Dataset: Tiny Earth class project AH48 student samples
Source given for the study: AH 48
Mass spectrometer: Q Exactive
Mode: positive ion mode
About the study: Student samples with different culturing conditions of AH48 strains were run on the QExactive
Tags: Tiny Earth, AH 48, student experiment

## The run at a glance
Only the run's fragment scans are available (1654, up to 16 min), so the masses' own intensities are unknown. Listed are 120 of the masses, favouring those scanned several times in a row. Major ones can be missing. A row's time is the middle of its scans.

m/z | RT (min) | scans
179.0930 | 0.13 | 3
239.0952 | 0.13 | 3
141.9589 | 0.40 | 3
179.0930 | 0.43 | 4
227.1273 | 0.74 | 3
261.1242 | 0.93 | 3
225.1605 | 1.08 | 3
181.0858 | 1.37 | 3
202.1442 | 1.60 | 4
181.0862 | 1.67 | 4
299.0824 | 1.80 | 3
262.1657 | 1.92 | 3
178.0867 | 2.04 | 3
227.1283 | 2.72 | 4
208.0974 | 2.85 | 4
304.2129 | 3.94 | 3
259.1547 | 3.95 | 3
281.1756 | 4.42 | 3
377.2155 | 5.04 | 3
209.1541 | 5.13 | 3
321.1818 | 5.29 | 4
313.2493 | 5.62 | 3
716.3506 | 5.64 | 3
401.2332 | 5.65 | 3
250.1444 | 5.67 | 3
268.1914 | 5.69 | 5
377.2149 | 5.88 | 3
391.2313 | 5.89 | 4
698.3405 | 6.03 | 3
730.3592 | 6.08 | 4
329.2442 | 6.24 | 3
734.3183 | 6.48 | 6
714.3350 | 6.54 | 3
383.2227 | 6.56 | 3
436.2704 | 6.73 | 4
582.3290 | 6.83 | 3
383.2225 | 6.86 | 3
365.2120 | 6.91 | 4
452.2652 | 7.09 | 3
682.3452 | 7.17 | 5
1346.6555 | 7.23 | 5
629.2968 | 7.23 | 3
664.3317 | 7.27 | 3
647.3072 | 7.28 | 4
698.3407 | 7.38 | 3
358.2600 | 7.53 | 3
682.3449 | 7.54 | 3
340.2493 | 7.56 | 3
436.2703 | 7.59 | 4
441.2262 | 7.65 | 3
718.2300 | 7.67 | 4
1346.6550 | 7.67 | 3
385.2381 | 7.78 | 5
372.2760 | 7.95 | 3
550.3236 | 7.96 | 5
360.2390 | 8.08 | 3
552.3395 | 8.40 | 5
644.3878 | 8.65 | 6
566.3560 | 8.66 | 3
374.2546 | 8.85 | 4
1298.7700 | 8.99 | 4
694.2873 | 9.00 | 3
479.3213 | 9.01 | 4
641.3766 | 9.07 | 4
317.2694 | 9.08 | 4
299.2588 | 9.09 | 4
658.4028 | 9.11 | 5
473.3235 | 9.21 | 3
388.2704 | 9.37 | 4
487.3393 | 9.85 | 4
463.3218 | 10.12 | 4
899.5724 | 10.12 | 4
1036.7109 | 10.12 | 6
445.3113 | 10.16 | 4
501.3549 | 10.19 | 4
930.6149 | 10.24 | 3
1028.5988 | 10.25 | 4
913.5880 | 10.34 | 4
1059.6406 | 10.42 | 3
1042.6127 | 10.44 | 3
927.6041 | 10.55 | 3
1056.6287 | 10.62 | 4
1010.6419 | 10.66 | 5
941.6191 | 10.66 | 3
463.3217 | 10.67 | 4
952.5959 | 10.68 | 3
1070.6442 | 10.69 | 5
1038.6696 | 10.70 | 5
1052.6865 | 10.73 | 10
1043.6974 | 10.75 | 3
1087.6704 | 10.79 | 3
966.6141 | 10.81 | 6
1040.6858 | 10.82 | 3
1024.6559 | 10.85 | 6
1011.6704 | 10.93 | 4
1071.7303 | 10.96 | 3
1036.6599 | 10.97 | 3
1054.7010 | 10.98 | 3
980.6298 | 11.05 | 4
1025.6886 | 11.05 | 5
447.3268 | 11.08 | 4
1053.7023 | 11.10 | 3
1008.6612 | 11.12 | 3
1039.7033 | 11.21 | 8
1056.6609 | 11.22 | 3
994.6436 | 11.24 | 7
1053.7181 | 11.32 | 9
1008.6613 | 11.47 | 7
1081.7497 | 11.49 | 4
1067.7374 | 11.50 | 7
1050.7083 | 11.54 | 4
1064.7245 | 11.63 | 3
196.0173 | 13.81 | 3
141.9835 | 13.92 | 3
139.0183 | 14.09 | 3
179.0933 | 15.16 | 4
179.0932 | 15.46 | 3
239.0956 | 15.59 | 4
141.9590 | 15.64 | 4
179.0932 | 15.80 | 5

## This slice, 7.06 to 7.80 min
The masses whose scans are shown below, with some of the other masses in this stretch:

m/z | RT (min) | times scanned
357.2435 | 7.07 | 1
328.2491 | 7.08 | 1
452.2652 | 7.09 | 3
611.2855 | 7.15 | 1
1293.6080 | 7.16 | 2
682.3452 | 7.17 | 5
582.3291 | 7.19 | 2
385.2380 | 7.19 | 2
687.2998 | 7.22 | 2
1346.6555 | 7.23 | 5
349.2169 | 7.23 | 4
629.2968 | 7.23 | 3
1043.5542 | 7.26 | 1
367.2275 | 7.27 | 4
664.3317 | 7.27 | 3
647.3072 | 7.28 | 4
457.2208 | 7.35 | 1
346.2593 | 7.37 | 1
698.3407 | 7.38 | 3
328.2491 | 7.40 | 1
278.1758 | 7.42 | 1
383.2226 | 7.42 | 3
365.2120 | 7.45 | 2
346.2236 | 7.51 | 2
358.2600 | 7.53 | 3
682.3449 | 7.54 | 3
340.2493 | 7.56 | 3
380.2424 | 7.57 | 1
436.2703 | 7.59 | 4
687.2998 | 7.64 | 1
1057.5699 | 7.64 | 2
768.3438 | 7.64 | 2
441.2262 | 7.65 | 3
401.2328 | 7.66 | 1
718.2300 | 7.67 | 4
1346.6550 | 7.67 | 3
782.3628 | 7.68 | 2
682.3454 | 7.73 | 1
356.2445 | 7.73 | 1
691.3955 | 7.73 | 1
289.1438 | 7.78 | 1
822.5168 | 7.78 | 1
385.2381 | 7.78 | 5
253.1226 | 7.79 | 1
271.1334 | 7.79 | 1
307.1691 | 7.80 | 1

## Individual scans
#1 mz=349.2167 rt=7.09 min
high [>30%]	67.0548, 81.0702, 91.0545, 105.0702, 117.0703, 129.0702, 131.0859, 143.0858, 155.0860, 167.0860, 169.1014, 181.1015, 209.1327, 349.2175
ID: The ion is C24H29O2+.
Annotated peaks:
  349.2175: C24H29O2+ precursor
  209.1327: C16H17+
  181.1015: C14H13+
  169.1014: C13H13+
  167.0860: C13H11+
  155.0860: C12H11+
  143.0858: C11H11+
  131.0859: C10H11+
  129.0702: C10H9+
  117.0703: C9H9+
  105.0702: C8H9+
  91.0545: C7H7+
  81.0702: C6H9+
  67.0548: C5H7+

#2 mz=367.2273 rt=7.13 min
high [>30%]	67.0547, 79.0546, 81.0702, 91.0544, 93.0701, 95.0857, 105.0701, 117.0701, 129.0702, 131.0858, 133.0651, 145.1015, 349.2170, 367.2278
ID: The ion is C24H31O3+.
Annotated peaks:
  367.2278: C24H31O3+ precursor
  349.2170: C24H29O2+
  145.1015: C11H13+
  133.0651: C9H9O+
  131.0858: C10H11+
  129.0702: C10H9+
  117.0701: C9H9+
  105.0701: C8H9+
  95.0857: C7H11+
  93.0701: C7H9+
  91.0544: C7H7+
  81.0702: C6H9+
  79.0546: C6H7+
  67.0547: C5H7+

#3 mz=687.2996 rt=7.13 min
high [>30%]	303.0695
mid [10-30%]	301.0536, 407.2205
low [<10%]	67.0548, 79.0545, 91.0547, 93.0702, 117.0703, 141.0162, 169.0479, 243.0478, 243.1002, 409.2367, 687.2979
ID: C34H48NaO13+; most likely C34H48O13 as [M+Na]+. No structure assigned.
Annotated peaks:
  687.2979: C34H48NaO13+ precursor
  407.2205: C24H32NaO4+
  303.0695: C10H16NaO9+
  301.0536: C10H14NaO9+
  169.0479: C6H10NaO4+
  117.0703: C9H9+
  91.0547: C7H7+
  79.0545: C6H7+
Chance of each structure for C34H48O13 [M+Na]+:
  CC1CCCC=CCCC(=O)CC(O)CC=CC=CC(OC2OC(COC(=O)CCC(=O)O)C(O)C(O)C2O)CC=CC=CC(=O)O1, p=0.13
  Macrolactin W, CC1CCCC=CC=CC(O)CC(O)CC=CC=CC(OC(=O)CCC(=O)OC2OC(CO)C(O)C(O)C2O)CC=CC=CC(=O)O1, p=0.07
  not listed, p=0.80

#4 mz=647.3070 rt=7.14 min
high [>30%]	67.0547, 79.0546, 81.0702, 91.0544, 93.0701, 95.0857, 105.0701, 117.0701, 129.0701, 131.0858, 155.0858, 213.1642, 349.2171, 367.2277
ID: The ion is C34H47O12+.
Annotated peaks:
  367.2277: C24H31O3+
  349.2171: C24H29O2+
  213.1642: C16H21+
  155.0858: C12H11+
  131.0858: C10H11+
  129.0701: C10H9+
  117.0701: C9H9+
  105.0701: C8H9+
  95.0857: C7H11+
  93.0701: C7H9+
  91.0544: C7H7+
  81.0702: C6H9+
  79.0546: C6H7+
  67.0547: C5H7+

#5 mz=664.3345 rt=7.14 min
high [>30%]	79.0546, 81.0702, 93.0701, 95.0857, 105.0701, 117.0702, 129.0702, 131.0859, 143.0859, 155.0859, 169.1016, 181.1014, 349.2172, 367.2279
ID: The ion is C34H50NO12+. Another ion of the same compound would help confirm this.
Annotated peaks:
  367.2279: C24H31O3+
  349.2172: C24H29O2+
  181.1014: C14H13+
  169.1016: C13H13+
  155.0859: C12H11+
  143.0859: C11H11+
  131.0859: C10H11+
  129.0702: C10H9+
  117.0702: C9H9+
  105.0701: C8H9+
  95.0857: C7H11+
  93.0701: C7H9+
  81.0702: C6H9+
  79.0546: C6H7+

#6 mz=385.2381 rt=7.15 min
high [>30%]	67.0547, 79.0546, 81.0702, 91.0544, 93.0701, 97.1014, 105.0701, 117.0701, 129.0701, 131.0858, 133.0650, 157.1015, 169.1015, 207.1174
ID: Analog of Bufalin (CC12CCC(O)CC1CCC1C2CCC2(C)C(c3ccc(=O)oc3)CCC12O); mass difference -2.0157, -H2. Ion C24H33O4+, neutral C24H32O4. Treat the relationship as a lead only.
Annotated peaks:
  169.1015: C13H13+
  157.1015: C12H13+
  133.0650: C9H9O+
  131.0858: C10H11+
  129.0701: C10H9+
  117.0701: C9H9+
  105.0701: C8H9+
  93.0701: C7H9+
  91.0544: C7H7+
  81.0702: C6H9+
  79.0546: C6H7+
  67.0547: C5H7+

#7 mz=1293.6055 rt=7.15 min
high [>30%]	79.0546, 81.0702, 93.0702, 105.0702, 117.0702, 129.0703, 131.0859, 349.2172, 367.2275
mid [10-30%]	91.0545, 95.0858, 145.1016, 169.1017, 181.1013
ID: Ion formula probably C68H93O24+. Another ion of the same compound would help confirm this.
Annotated peaks:
  367.2275: C24H31O3+
  349.2172: C24H29O2+
  181.1013: C14H13+
  169.1017: C13H13+
  145.1016: C11H13+
  131.0859: C10H11+
  129.0703: C10H9+
  117.0702: C9H9+
  105.0702: C8H9+
  95.0858: C7H11+
  93.0702: C7H9+
  91.0545: C7H7+
  81.0702: C6H9+
  79.0546: C6H7+

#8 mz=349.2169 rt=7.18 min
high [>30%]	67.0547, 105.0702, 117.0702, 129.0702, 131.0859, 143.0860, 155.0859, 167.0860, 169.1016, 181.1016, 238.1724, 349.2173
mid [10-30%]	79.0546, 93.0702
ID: The ion is C24H29O2+.
Annotated peaks:
  349.2173: C24H29O2+ precursor
  238.1724: C18H22+•
  181.1016: C14H13+
  169.1016: C13H13+
  167.0860: C13H11+
  155.0859: C12H11+
  143.0860: C11H11+
  131.0859: C10H11+
  129.0702: C10H9+
  117.0702: C9H9+
  105.0702: C8H9+
  93.0702: C7H9+
  79.0546: C6H7+
  67.0547: C5H7+

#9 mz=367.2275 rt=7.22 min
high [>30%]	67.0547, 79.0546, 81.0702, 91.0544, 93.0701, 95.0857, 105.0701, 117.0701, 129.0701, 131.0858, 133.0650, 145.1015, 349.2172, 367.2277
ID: The ion is C24H31O3+.
Annotated peaks:
  367.2277: C24H31O3+ precursor
  349.2172: C24H29O2+
  145.1015: C11H13+
  133.0650: C9H9O+
  131.0858: C10H11+
  129.0701: C10H9+
  117.0701: C9H9+
  105.0701: C8H9+
  95.0857: C7H11+
  93.0701: C7H9+
  91.0544: C7H7+
  81.0702: C6H9+
  79.0546: C6H7+
  67.0547: C5H7+

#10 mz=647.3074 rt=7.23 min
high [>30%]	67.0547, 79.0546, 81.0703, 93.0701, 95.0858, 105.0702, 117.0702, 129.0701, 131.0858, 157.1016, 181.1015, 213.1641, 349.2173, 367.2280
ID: The ion is C34H47O12+.
Annotated peaks:
  367.2280: C24H31O3+
  349.2173: C24H29O2+
  213.1641: C16H21+
  181.1015: C14H13+
  157.1016: C12H13+
  131.0858: C10H11+
  129.0701: C10H9+
  117.0702: C9H9+
  105.0702: C8H9+
  95.0858: C7H11+
  93.0701: C7H9+
  81.0703: C6H9+
  79.0546: C6H7+
  67.0547: C5H7+

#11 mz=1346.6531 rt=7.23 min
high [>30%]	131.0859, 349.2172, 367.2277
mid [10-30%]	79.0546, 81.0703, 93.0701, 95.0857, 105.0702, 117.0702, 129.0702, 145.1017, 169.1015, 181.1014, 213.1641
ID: Tentatively CC1CCCC=CC=CC(O)CC(O)CC=CC=CC(OC2OC(COC(=O)CCC(=O)O)C(O)C(O)C2O)CC=CC=CC(=O)O1 or a related isomer (C34H48O13, [2M+NH4]+). Another ion of the same compound would help confirm this.
Annotated peaks:
  367.2277: C24H31O3+
  349.2172: C24H29O2+
  213.1641: C16H21+
  181.1014: C14H13+
  169.1015: C13H13+
  145.1017: C11H13+
  131.0859: C10H11+
  129.0702: C10H9+
  117.0702: C9H9+
  105.0702: C8H9+
  95.0857: C7H11+
  93.0701: C7H9+
  81.0703: C6H9+
  79.0546: C6H7+

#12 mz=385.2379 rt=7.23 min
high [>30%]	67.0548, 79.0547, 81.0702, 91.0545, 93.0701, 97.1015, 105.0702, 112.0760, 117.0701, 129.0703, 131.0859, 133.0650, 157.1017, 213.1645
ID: By mass alone: 157.1017 C12H13+, 131.0859 C10H11+, 129.0703 C10H9+, 117.0701 C9H9+, 112.0760 C6H10NO+, 105.0702 C8H9+, 97.1015 C7H13+, 93.0701 C7H9+, 91.0545 C7H7+, 81.0702 C6H9+, 79.0547 C6H7+, 67.0548 C5H7+. Possible markers: 91.0545 (benzyl or tropylium).

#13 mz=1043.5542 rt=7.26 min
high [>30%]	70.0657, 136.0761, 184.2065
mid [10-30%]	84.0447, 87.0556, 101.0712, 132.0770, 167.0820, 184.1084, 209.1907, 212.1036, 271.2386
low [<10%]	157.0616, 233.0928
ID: Tentatively Iturin A, CC(C)CCCCCCCCC1CC(=O)NC(CC(N)=O)C(=O)NC(Cc2ccc(O)cc2)C(=O)NC(CC(N)=O)C(=O)NC(CCC(N)=O)C(=O)N2CCCC2C(=O)NC(CC(N)=O)C(=O)NC(CO)C(=O)N1 or a related isomer (C48H74N12O14, [M+H]+).
Annotated peaks:
  271.2386: C15H31N2O2+
  233.0928: C12H13N2O3+
  212.1036: C9H14N3O3+
  209.1907: C14H25O+
  184.2065: C12H26N+
  184.1084: C8H14N3O2+
  167.0820: C8H11N2O2+
  157.0616: C6H9N2O3+
  136.0761: C8H10NO+
  132.0770: C4H10N3O2+
  101.0712: C4H9N2O+
  87.0556: C3H7N2O+
  84.0447: C4H6NO+
  70.0657: C4H8N+

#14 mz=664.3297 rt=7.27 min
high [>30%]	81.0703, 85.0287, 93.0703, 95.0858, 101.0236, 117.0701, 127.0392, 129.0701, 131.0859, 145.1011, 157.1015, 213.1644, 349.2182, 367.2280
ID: Tentative formulas, best first: C41H46NO7+, score 0.17. By mass alone: 157.1015 C12H13+, 145.1011 C11H13+, 131.0859 C10H11+, 129.0701 C10H9+, 127.0392 C6H7O3+, 117.0701 C9H9+, 101.0236 C4H5O3+, 95.0858 C7H11+, 93.0703 C7H9+, 85.0287 C4H5O2+, 81.0703 C6H9+.

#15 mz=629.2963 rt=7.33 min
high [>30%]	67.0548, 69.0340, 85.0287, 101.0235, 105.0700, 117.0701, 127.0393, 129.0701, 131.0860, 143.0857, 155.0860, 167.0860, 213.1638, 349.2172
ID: Comes out with scan 11, and together they fit one molecule, C34H48O13, as [2M+NH4]+ there and [M+H-2H2O]+ here. So this ion is probably C34H45O11+.
Annotated peaks:
  349.2172: C24H29O2+
  213.1638: C16H21+
  167.0860: C13H11+
  155.0860: C12H11+
  143.0857: C11H11+
  131.0860: C10H11+
  129.0701: C10H9+
  127.0393: C6H7O3+
  117.0701: C9H9+
  105.0700: C8H9+
  101.0235: C4H5O3+
  85.0287: C4H5O2+
  69.0340: C4H5O+
  67.0548: C5H7+

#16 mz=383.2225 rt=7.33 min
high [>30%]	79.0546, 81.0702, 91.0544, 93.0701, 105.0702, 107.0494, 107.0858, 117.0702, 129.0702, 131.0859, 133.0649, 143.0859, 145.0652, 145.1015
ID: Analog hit: Bufarenogin | CC12CCC(O)CC1CCC1C2C(=O)C(O)C2(C)C(c3ccc(=O)oc3)CCC12O | [M+H]+ | delta -34.0055 | -H2O2. That gives C24H30O4 ([M+H]+). The formula is firmer than the structure.
Annotated peaks:
  145.1015: C11H13+
  145.0652: C10H9O+
  143.0859: C11H11+
  133.0649: C9H9O+
  131.0859: C10H11+
  129.0702: C10H9+
  117.0702: C9H9+
  107.0858: C8H11+
  107.0494: C7H7O+
  105.0702: C8H9+
  93.0701: C7H9+
  91.0544: C7H7+
  81.0702: C6H9+
  79.0546: C6H7+

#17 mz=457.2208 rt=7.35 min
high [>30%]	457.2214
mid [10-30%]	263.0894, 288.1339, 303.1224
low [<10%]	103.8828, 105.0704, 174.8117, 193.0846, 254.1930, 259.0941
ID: Ion formula probably C24H34NaO7+.
Annotated peaks:
  457.2214: C24H34NaO7+ precursor
  303.1224: C17H19O5+
  288.1339: C15H21NaO4+•
  263.0894: C12H16NaO5+
  259.0941: C13H16NaO4+
  193.0846: C9H14NaO3+
  105.0704: C8H9+
Chance of each structure for C24H34O7 [M+Na]+:
  C=CCCC(=O)CCCC(=O)OC1C2C(CC1(C)C)C(O)C13OC1C(O)C1(CO1)C23C, p=0.11
  not listed, p=0.89

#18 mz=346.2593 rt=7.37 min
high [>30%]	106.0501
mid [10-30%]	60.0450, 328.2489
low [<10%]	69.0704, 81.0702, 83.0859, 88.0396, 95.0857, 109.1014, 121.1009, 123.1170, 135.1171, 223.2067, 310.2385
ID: Level 3: related to the [M+H]+ ion of 3-hydroxyhexadecanoyl serine, CCCCCCCCCCCCCC(O)CC(=O)NC(CO)C(=O)O, with -CH2 (-14.0157 Da). Likely C18H35NO5, observed as [M+H]+. Probably one CH2 fewer (demethylated form or lower homolog); the site is not known.
Annotated peaks:
  328.2489: C18H34NO4+
  310.2385: C18H32NO3+
  223.2067: C15H27O+
  135.1171: C10H15+
  123.1170: C9H15+
  121.1009: C9H13+
  109.1014: C8H13+
  106.0501: C3H8NO3+
  95.0857: C7H11+
  88.0396: C3H6NO2+
  83.0859: C6H11+
  81.0702: C6H9+
  69.0704: C5H9+
  60.0450: C2H6NO+

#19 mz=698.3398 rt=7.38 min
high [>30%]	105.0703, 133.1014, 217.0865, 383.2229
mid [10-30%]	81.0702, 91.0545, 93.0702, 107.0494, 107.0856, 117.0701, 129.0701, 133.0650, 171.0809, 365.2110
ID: C34H52NO14+; most likely C34H48O14 as [M+NH4]+. No structure assigned.
Annotated peaks:
  383.2229: C24H31O4+
  365.2110: C24H29O3+
  217.0865: C13H13O3+
  171.0809: C12H11O+
  133.1014: C10H13+
  133.0650: C9H9O+
  129.0701: C10H9+
  117.0701: C9H9+
  107.0856: C8H11+
  107.0494: C7H7O+
  105.0703: C8H9+
  93.0702: C7H9+
  91.0545: C7H7+
  81.0702: C6H9+

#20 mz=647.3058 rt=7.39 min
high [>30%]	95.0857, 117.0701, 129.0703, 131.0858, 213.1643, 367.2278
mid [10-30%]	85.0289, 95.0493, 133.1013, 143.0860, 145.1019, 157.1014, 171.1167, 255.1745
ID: Comes out with scan 11, and the two masses fit one molecule, C34H48O13, as [2M+NH4]+ there and [M+H-H2O]+ here. The ion is then C34H47O12+.
Annotated peaks:
  367.2278: C24H31O3+
  255.1745: C18H23O+
  213.1643: C16H21+
  171.1167: C13H15+
  157.1014: C12H13+
  145.1019: C11H13+
  143.0860: C11H11+
  133.1013: C10H13+
  131.0858: C10H11+
  129.0703: C10H9+
  117.0701: C9H9+
  95.0857: C7H11+
  95.0493: C6H7O+
  85.0289: C4H5O2+

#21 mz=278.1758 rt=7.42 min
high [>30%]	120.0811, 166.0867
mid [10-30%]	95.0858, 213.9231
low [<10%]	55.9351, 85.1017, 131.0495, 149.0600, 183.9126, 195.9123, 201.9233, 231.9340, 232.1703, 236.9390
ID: C16H23NO3, seen as [M+H]+. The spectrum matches Phe-C7:0, CCCCCCC(=O)NC(Cc1ccccc1)C(=O)O (MSI level 2).
Annotated peaks:
  232.1703: C15H22NO+
  166.0867: C9H12NO2+ from *NC(Cc1ccccc1)C(=O)O
  149.0600: C9H9O2+ from *C(Cc1ccccc1)C(=O)O
  131.0495: C9H7O+
  120.0811: C8H10N+ phenylalanine immonium
  95.0858: C7H11+
  85.1017: C6H13+

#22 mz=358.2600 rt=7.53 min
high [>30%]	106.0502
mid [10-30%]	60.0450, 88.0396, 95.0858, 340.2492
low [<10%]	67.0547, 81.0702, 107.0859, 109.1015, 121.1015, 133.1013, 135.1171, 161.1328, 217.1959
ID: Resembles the [M+H]+ spectrum of 3-hydroxyhexadecanoyl serine (CCCCCCCCCCCCCC(O)CC(=O)NC(CO)C(=O)O, m/z 360.2744); the precursor differs by -H2. So [M+H]+ of C19H35NO5. Suggests two fewer hydrogens (one more ring or double bond).
Annotated peaks:
  340.2492: C19H34NO4+
  217.1959: C16H25+
  161.1328: C12H17+
  135.1171: C10H15+
  133.1013: C10H13+
  121.1015: C9H13+
  109.1015: C8H13+
  107.0859: C8H11+
  106.0502: C3H8NO3+
  95.0858: C7H11+
  88.0396: C3H6NO2+
  81.0702: C6H9+
  67.0547: C5H7+
  60.0450: C2H6NO+

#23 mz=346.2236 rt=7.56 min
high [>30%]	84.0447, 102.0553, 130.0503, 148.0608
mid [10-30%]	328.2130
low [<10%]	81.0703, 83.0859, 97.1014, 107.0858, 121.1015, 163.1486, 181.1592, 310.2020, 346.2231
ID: C17H32NO6+; most likely C17H31NO6 as [M+H]+. No structure assigned. Class: Carboxylic acids and derivatives.
Annotated peaks:
  346.2231: C17H32NO6+ precursor
  328.2130: C17H30NO5+
  310.2020: C17H28NO4+
  181.1592: C12H21O+
  163.1486: C12H19+
  148.0608: C5H10NO4+
  130.0503: C5H8NO3+
  121.1015: C9H13+
  107.0858: C8H11+
  102.0553: C4H8NO2+
  97.1014: C7H13+
  84.0447: C4H6NO+
  83.0859: C6H11+
  81.0703: C6H9+

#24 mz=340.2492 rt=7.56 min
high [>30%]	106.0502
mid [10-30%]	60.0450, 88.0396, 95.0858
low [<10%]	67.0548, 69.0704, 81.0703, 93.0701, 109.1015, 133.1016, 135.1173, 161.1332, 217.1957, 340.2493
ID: Appears at about the same time as scan 22, and together they fit one molecule, C19H35NO5, as [M+H]+ there and [M+H-H2O]+ here. That would make the ion C19H34NO4+.
Annotated peaks:
  340.2493: C19H34NO4+ precursor
  161.1332: C12H17+
  135.1173: C10H15+
  133.1016: C10H13+
  109.1015: C8H13+
  106.0502: C3H8NO3+
  95.0858: C7H11+
  93.0701: C7H9+
  88.0396: C3H6NO2+
  81.0703: C6H9+
  69.0704: C5H9+
  67.0548: C5H7+
  60.0450: C2H6NO+

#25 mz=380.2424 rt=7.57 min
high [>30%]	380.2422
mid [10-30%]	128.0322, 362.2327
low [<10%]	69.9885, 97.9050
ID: Elutes with scan 22, and the two masses fit one molecule, C19H35NO5, as [M+H]+ there and [M+Na]+ here. The ion is then C19H35NNaO5+.
Annotated peaks:
  380.2422: C19H35NNaO5+ precursor
  362.2327: C19H33NNaO4+
  128.0322: C3H7NNaO3+

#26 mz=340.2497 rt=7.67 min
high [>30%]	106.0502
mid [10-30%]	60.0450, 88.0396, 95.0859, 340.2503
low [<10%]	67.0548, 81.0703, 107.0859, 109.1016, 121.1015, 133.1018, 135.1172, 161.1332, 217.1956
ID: Comes out with scan 22, and together they fit one molecule, C19H35NO5, as [M+H]+ there and [M+H-H2O]+ here. So this ion is probably C19H34NO4+.
Annotated peaks:
  340.2503: C19H34NO4+ precursor
  217.1956: C16H25+
  161.1332: C12H17+
  135.1172: C10H15+
  133.1018: C10H13+
  121.1015: C9H13+
  109.1016: C8H13+
  107.0859: C8H11+
  106.0502: C3H8NO3+
  95.0859: C7H11+
  88.0396: C3H6NO2+
  81.0703: C6H9+
  67.0548: C5H7+
  60.0450: C2H6NO+

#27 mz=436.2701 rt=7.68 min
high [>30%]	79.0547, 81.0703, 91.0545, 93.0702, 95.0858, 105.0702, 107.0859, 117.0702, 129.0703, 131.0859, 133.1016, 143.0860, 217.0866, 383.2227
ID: The ion is C24H38NO6+.
Annotated peaks:
  383.2227: C24H31O4+
  217.0866: C13H13O3+
  143.0860: C11H11+
  133.1016: C10H13+
  131.0859: C10H11+
  129.0703: C10H9+
  117.0702: C9H9+
  107.0859: C8H11+
  105.0702: C8H9+
  95.0858: C7H11+
  93.0702: C7H9+
  91.0545: C7H7+
  81.0703: C6H9+
  79.0547: C6H7+

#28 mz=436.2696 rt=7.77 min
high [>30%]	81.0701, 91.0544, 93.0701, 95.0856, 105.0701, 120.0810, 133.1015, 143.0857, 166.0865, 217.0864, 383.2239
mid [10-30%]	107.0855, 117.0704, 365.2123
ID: The ion is C24H38NO6+.
Annotated peaks:
  383.2239: C24H31O4+
  365.2123: C24H29O3+
  217.0864: C13H13O3+
  166.0865: C9H12NO2+
  143.0857: C11H11+
  133.1015: C10H13+
  117.0704: C9H9+
  107.0855: C8H11+
  105.0701: C8H9+
  95.0856: C7H11+
  93.0701: C7H9+
  91.0544: C7H7+
  81.0701: C6H9+

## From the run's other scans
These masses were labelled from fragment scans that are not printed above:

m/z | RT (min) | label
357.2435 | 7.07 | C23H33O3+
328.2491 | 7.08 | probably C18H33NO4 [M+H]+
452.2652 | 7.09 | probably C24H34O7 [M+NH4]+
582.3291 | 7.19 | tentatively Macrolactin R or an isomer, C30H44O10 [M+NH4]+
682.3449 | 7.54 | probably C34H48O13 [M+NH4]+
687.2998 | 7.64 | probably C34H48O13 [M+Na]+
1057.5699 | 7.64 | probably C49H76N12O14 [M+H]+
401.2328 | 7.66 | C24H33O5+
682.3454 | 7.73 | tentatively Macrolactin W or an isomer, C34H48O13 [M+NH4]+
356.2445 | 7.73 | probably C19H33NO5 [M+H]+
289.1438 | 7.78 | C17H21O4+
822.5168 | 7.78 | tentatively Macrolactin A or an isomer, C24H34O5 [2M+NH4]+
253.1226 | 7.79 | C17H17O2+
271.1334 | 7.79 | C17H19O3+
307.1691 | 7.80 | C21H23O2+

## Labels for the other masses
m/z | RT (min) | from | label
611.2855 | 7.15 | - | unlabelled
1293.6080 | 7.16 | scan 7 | tentatively C68H93O24+
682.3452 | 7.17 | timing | probably [M+NH4]+ of the molecule that gives 1346.6555 (C34H48O13)
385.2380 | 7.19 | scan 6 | C24H33O4+
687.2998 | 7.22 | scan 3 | probably C34H48O13 [M+Na]+
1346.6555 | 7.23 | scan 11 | tentatively CC1CCCC=CC=CC(O)CC(O)CC=CC=CC(OC2OC(COC(=O)CCC(=O)O)C(O)C(O)C2O)CC=CC=CC(=O)O1 or an isomer, C34H48O13 [2M+NH4]+
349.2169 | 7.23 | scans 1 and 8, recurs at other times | C24H29O2+ (perhaps background, or a peak's tail)
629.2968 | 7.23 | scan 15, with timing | probably [M+H-2H2O]+ of the molecule that gives 1346.6555 (C34H48O13)
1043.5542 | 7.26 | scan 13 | tentatively Iturin A or an isomer, C48H74N12O14 [M+H]+
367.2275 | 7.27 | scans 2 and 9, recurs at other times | C24H31O3+ (perhaps background, or a peak's tail)
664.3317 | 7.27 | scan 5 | probably C34H50NO12+
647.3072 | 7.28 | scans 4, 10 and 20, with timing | probably [M+H-H2O]+ of the molecule that gives 1346.6555 (C34H48O13)
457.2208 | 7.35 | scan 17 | tentatively C24H34NaO7+
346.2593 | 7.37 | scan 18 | probably C18H35NO5 [M+H]+
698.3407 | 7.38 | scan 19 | probably C34H48O14 [M+NH4]+
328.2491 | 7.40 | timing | probably [M+H-H2O]+ of the molecule that gives 346.2593 (C18H35NO5)
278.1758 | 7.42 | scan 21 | putatively Phe-C7:0, C16H23NO3 [M+H]+
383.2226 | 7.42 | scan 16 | probably C24H30O4 [M+H]+
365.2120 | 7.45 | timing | probably [M+H-H2O]+ of the molecule that gives 383.2226 (C24H30O4)
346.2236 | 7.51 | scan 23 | probably C17H31NO6 [M+H]+
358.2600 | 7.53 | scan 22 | probably C19H35NO5 [M+H]+
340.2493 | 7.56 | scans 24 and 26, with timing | probably [M+H-H2O]+ of the molecule that gives 358.2600 (C19H35NO5)
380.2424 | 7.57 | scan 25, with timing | probably [M+Na]+ of the molecule that gives 358.2600 (C19H35NO5)
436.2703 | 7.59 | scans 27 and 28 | C24H38NO6+
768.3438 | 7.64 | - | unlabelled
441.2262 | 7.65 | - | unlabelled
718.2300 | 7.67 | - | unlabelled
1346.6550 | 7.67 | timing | probably [2M+NH4]+ of the molecule that gives 682.3454 (tentatively Macrolactin W or an isomer)
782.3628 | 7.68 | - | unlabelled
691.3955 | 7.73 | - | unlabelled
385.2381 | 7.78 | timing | probably [M+H-H2O]+ of the molecule that gives 822.5168 (tentatively Macrolactin A or an isomer)

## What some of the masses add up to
- At 7.23 min, 4 masses probably come from one molecule, tentatively CC1CCCC=CC=CC(O)CC(O)CC=CC=CC(OC2OC(COC(=O)CCC(=O)O)C(O)C(O)C2O)CC=CC=CC(=O)O1 or an isomer (C34H48O13): 1346.6555 [2M+NH4]+, 682.3452 [M+NH4]+, 647.3072 [M+H-H2O]+ and 629.2968 [M+H-2H2O]+.
- At 7.37 min, 2 masses probably come from one molecule, C18H35NO5: 346.2593 [M+H]+ and 328.2491 [M+H-H2O]+.
- At 7.42 min, 2 masses probably come from one molecule, C24H30O4: 383.2226 [M+H]+ and 365.2120 [M+H-H2O]+.
- At 7.53 min, 3 masses probably come from one molecule, C19H35NO5: 358.2600 [M+H]+, 380.2424 [M+Na]+ and 340.2493 [M+H-H2O]+.
- At 7.73 min, 2 masses probably come from one molecule, tentatively Macrolactin W or an isomer (C34H48O13): 682.3454 [M+NH4]+ and 1346.6550 [2M+NH4]+.
- At 7.78 min, 2 masses probably come from one molecule, tentatively Macrolactin A or an isomer (C24H34O5): 822.5168 [2M+NH4]+ and 385.2381 [M+H-H2O]+.